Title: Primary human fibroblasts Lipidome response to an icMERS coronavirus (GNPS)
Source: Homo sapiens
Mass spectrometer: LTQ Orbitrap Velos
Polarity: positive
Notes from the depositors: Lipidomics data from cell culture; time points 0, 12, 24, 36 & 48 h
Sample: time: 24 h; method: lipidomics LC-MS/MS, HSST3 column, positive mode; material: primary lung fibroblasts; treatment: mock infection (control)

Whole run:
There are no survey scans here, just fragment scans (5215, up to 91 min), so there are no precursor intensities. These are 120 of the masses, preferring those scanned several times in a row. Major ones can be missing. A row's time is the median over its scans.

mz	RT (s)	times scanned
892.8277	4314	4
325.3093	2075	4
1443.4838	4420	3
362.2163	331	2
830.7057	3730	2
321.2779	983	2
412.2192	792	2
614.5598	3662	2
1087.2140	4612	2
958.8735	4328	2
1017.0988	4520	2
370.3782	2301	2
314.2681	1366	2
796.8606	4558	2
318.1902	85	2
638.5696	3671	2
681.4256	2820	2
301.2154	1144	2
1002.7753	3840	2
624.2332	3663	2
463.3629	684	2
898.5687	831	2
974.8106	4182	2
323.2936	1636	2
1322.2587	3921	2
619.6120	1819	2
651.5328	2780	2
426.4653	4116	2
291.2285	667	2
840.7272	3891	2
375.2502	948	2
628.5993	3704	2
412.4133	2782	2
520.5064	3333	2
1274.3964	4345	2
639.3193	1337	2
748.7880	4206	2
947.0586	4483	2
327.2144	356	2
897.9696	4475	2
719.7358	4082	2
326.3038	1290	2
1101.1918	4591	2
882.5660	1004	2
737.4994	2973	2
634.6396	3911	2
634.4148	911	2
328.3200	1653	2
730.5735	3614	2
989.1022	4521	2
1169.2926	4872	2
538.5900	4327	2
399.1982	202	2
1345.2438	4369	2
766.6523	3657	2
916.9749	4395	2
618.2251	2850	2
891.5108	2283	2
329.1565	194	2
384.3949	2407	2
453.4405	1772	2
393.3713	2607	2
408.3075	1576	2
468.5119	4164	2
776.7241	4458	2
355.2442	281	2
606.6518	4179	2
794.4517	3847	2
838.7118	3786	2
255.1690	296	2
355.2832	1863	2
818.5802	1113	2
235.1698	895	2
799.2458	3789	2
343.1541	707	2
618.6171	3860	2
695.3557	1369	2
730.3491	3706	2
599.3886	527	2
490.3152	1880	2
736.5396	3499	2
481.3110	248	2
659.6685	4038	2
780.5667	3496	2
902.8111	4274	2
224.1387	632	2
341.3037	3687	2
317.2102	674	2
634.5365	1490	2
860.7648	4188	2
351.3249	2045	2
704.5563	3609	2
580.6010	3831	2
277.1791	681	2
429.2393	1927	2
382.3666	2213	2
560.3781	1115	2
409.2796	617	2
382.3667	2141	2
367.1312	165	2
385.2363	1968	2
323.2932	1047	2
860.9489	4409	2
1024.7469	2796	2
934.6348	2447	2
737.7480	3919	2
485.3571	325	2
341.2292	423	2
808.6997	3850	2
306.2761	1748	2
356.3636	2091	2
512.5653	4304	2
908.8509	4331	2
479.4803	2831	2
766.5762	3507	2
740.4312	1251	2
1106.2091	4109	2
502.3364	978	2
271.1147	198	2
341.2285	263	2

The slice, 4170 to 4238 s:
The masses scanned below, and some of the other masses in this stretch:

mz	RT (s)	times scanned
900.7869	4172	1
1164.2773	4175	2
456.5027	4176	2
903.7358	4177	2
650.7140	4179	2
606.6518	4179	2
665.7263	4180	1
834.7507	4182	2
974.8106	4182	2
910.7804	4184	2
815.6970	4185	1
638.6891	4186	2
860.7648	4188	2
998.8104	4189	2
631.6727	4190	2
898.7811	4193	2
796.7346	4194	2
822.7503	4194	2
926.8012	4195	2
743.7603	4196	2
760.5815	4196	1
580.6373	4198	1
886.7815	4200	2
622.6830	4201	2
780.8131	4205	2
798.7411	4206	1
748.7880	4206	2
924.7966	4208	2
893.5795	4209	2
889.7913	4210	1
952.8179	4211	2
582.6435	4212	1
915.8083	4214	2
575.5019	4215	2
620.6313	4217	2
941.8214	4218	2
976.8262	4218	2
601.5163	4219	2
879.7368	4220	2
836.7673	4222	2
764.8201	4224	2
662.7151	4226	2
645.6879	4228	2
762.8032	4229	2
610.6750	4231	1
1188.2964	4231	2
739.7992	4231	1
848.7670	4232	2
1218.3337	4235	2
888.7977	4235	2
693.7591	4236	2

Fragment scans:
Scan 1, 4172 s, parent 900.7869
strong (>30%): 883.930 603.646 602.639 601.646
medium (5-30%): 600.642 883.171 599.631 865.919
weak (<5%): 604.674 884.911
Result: Ion formula probably C57H104NO6+. What was isolated is the M+2 isotope of that ion.

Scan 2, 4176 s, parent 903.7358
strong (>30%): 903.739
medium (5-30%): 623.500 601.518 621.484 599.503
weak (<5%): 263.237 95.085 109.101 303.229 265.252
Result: Likely formula C57H100O6 ([M+Na]+, ion C57H100NaO6+). Likely class: Glycerolipids.
Fragment ions: m/z 95.085 C7H11+ | m/z 109.101 C8H13+ | m/z 263.237 C18H31O+ | m/z 265.252 C18H33O+ | m/z 303.229 C18H32NaO2+ | m/z 599.503 C39H67O4+ | m/z 903.739 C57H100NaO6+ (precursor)

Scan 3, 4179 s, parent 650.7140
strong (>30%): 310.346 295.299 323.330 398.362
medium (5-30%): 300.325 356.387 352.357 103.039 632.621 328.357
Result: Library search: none. Ranked ion formulas (unconfirmed): C44H92NO+ 0.31. By mass alone: 103.039 C4H7O3+.

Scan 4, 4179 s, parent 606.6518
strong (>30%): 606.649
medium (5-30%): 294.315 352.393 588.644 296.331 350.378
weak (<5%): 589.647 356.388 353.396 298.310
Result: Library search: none. Ranked ion formulas (unconfirmed): C41H84NO+ 0.90. Top candidate: [M+H]+ of C41H83NO. If C41H84NO+: fragment formulas: 588.644 C41H82N+, 356.388 C23H50NO+, 352.393 C24H50N+, 350.378 C24H48N+, 298.310 C19H40NO+, 296.331 C20H42N+, 294.315 C20H40N+. Losses from the precursor: H2O to 588.644.

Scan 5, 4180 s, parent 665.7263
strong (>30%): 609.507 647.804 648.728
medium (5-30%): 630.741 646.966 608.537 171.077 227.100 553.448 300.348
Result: Likely inorganic or metal-containing ion.

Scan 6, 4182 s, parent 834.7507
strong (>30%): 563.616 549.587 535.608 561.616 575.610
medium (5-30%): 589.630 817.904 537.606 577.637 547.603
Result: Ion formula probably C52H100NO6+.

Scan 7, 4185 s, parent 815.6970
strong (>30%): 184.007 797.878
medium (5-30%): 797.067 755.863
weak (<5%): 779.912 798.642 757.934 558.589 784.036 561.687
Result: Ion formula probably C47H96N2O6P+.

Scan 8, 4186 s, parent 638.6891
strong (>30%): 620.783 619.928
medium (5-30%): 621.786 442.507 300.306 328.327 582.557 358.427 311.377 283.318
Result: Likely inorganic or metal-containing ion.

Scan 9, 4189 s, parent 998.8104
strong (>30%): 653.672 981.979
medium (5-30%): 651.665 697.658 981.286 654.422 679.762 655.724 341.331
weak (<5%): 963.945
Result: Ion formula probably C65H108NO6+. A better scan would help confirm this.

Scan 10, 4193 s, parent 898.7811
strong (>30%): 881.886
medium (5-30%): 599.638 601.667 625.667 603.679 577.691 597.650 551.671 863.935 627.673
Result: Ion formula probably C57H104NO6+. Some main peaks are unassigned, so the spectrum may be mixed.

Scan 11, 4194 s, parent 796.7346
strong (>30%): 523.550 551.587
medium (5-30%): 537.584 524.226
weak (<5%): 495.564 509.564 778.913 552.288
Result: Ion formula probably C49H98NO6+. A better scan would help confirm this.

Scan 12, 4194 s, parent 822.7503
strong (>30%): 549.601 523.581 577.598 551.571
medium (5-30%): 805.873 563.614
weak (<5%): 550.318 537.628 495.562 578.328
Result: The ion is C51H100NO6+. A better scan would help confirm this.

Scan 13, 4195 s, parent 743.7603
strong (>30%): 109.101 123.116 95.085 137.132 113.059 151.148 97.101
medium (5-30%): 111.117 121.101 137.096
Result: Formula C51H98O2 ([M+H]+), rings plus double bonds: 3. No structure assigned.
Fragment ions: m/z 95.085 C7H11+ | m/z 97.101 C7H13+ | m/z 109.101 C8H13+ | m/z 111.117 C8H15+ | m/z 113.059 C6H9O2+ | m/z 121.101 C9H13+ | m/z 123.116 C9H15+ | m/z 137.096 C9H13O+ | m/z 137.132 C10H17+ | m/z 151.148 C11H19+

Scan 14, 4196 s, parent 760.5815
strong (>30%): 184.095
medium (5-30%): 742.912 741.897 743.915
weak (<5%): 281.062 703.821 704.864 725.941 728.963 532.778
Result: Ion formula probably C42H83NO8P+. A better scan would help confirm this.

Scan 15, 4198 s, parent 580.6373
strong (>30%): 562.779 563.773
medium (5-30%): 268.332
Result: Likely inorganic or metal-containing ion. A better scan would help confirm this.

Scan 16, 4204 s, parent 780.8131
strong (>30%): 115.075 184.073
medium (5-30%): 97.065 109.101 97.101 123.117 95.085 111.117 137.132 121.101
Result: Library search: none. No confident formula. By mass alone: 137.132 C10H17+, 123.117 C9H15+, 121.101 C9H13+, 115.075 C6H11O2+, 111.117 C8H15+, 109.101 C8H13+, 97.101 C7H13+, 97.065 C6H9O+, 95.085 C7H11+.

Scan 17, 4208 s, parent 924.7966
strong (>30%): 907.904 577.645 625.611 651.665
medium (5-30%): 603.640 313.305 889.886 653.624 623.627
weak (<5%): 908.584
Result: Ion formula probably C59H106NO6+.

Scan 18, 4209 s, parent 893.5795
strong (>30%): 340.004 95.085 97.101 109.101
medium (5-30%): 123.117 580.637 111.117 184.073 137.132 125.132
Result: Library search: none. No confident formula. By mass alone: 137.132 C10H17+, 125.132 C9H17+, 123.117 C9H15+, 111.117 C8H15+, 109.101 C8H13+, 97.101 C7H13+, 95.085 C7H11+.

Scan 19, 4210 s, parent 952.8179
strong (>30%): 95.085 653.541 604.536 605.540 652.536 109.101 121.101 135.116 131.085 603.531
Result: Ion formula probably C61H108NO6+.

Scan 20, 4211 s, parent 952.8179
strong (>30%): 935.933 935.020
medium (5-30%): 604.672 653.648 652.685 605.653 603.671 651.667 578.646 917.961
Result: Ion formula probably C61H108NO6+. What was isolated is the M+2 isotope of that ion.

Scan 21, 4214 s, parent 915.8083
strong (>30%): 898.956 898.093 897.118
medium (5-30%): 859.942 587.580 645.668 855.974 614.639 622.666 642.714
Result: Ion formula probably C57H107N2O6+. Another ion of the same compound would help confirm this.

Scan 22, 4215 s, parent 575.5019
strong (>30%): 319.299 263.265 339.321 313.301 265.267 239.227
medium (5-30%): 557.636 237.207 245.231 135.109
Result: Ion formula probably C37H67O4+.

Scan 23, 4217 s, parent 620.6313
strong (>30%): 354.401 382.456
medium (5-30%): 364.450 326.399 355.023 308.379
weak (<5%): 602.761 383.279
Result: The ion is C41H82NO2+. A better scan would help confirm this.

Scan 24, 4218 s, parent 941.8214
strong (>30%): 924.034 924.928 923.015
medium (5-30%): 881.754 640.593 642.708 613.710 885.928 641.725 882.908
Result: Ion formula probably C59H109N2O6+. Another ion of the same compound would help confirm this.

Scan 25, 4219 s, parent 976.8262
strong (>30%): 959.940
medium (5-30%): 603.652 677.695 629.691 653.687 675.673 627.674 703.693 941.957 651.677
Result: Ion formula probably C63H108NO6+. What was isolated is the M+2 isotope of that ion.

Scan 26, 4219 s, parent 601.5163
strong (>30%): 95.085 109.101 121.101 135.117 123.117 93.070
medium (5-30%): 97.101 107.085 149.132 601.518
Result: Likely formula C39H70O5 ([M+H-H2O]+, ion C39H69O4+).
Fragment ions: m/z 93.070 C7H9+ | m/z 95.085 C7H11+ | m/z 97.101 C7H13+ | m/z 107.085 C8H11+ | m/z 109.101 C8H13+ | m/z 121.101 C9H13+ | m/z 123.117 C9H15+ | m/z 135.117 C10H15+ | m/z 149.132 C11H17+ | m/z 601.518 C39H69O4+ (precursor)

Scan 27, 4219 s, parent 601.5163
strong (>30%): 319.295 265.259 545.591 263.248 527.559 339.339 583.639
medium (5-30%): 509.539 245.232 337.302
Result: Ion formula probably C39H69O4+. Some main peaks are unassigned, so the spectrum may be mixed.

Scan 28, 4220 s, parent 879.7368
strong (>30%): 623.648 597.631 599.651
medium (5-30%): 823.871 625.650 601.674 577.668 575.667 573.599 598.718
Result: Ion formula probably C57H99O6+.
Fragment ions: m/z 597.631 C43H81+ | m/z 599.651 C43H83+ | m/z 623.648 C45H83+

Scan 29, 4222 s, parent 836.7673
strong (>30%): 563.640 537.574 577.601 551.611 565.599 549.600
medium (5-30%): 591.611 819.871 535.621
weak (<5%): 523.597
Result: The ion is C52H102NO6+. A better scan would help confirm this.

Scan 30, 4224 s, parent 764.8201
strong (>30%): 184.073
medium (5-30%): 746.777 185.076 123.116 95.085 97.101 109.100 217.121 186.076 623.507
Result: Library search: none. No confident formula. By mass alone: 123.116 C9H15+, 109.100 C8H13+, 97.101 C7H13+, 95.085 C7H11+.

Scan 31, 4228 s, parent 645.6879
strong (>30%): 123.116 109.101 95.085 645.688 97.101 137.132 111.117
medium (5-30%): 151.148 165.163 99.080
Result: Ion formula probably C45H89O+.
Fragment ions: m/z 95.085 C7H11+ | m/z 97.101 C7H13+ | m/z 99.080 C6H11O+ | m/z 109.101 C8H13+ | m/z 111.117 C8H15+ | m/z 123.116 C9H15+ | m/z 137.132 C10H17+ | m/z 151.148 C11H19+ | m/z 165.163 C12H21+ | m/z 645.688 C45H89O+ (precursor)

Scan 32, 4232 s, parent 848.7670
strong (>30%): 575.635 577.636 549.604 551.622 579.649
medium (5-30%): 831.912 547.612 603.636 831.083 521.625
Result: The ion is C53H102NO6+. A better scan would help confirm this.

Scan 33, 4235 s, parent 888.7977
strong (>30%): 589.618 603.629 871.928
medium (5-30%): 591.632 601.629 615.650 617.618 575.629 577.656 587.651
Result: Ion formula probably C56H106NO6+. A better scan would help confirm this.

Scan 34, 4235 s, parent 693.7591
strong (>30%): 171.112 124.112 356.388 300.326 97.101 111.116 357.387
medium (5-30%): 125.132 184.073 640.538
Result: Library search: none. No confident formula. By mass alone: 125.132 C9H17+, 124.112 C8H14N+, 111.116 C8H15+, 97.101 C7H13+.

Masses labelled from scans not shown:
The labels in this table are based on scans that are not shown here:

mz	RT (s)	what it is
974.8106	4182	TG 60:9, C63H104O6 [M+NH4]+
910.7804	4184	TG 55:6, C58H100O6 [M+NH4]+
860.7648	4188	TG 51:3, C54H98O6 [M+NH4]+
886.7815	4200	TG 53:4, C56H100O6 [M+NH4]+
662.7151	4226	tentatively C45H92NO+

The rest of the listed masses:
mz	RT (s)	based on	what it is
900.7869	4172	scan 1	perhaps an isotope peak of C57H104NO6+
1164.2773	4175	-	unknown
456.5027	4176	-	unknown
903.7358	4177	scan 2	probably C57H100O6 [M+Na]+
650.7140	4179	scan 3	unknown
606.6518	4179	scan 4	unknown
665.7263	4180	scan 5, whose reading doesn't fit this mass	unknown
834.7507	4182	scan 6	tentatively C52H100NO6+
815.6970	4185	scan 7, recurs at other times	tentatively C47H96N2O6P+ (perhaps background, or a peak's tail)
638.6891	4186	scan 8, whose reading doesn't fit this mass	unknown
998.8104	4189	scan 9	tentatively C65H108NO6+
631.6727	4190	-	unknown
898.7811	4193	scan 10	tentatively C57H104NO6+ (the spectrum may be mixed)
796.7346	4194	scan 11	tentatively C49H98NO6+
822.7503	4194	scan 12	probably C51H100NO6+
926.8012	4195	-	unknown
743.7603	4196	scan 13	probably C51H98O2 [M+H]+
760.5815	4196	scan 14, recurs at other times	tentatively C42H83NO8P+ (perhaps background, or a peak's tail)
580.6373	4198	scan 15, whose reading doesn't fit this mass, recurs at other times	unknown (perhaps background, or a peak's tail)
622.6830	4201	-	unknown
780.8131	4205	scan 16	unknown
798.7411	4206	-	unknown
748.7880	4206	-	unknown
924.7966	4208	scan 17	tentatively C59H106NO6+
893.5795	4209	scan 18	unknown
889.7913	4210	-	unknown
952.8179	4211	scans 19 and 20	perhaps an isotope peak of C61H108NO6+
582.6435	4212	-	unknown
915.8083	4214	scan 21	tentatively C57H107N2O6+
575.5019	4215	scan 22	tentatively C37H67O4+
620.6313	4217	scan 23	probably C41H82NO2+
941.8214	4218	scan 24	tentatively C59H109N2O6+
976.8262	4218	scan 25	perhaps an isotope peak of C63H108NO6+
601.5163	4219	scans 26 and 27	probably C39H70O5 [M+H-H2O]+
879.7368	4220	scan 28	tentatively C57H99O6+
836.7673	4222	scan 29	probably C52H102NO6+
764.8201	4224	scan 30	unknown
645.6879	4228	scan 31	tentatively C45H89O+
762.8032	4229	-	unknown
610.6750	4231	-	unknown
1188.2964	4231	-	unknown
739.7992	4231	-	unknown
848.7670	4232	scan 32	probably C53H102NO6+
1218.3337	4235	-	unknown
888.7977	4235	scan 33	tentatively C56H106NO6+
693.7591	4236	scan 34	unknown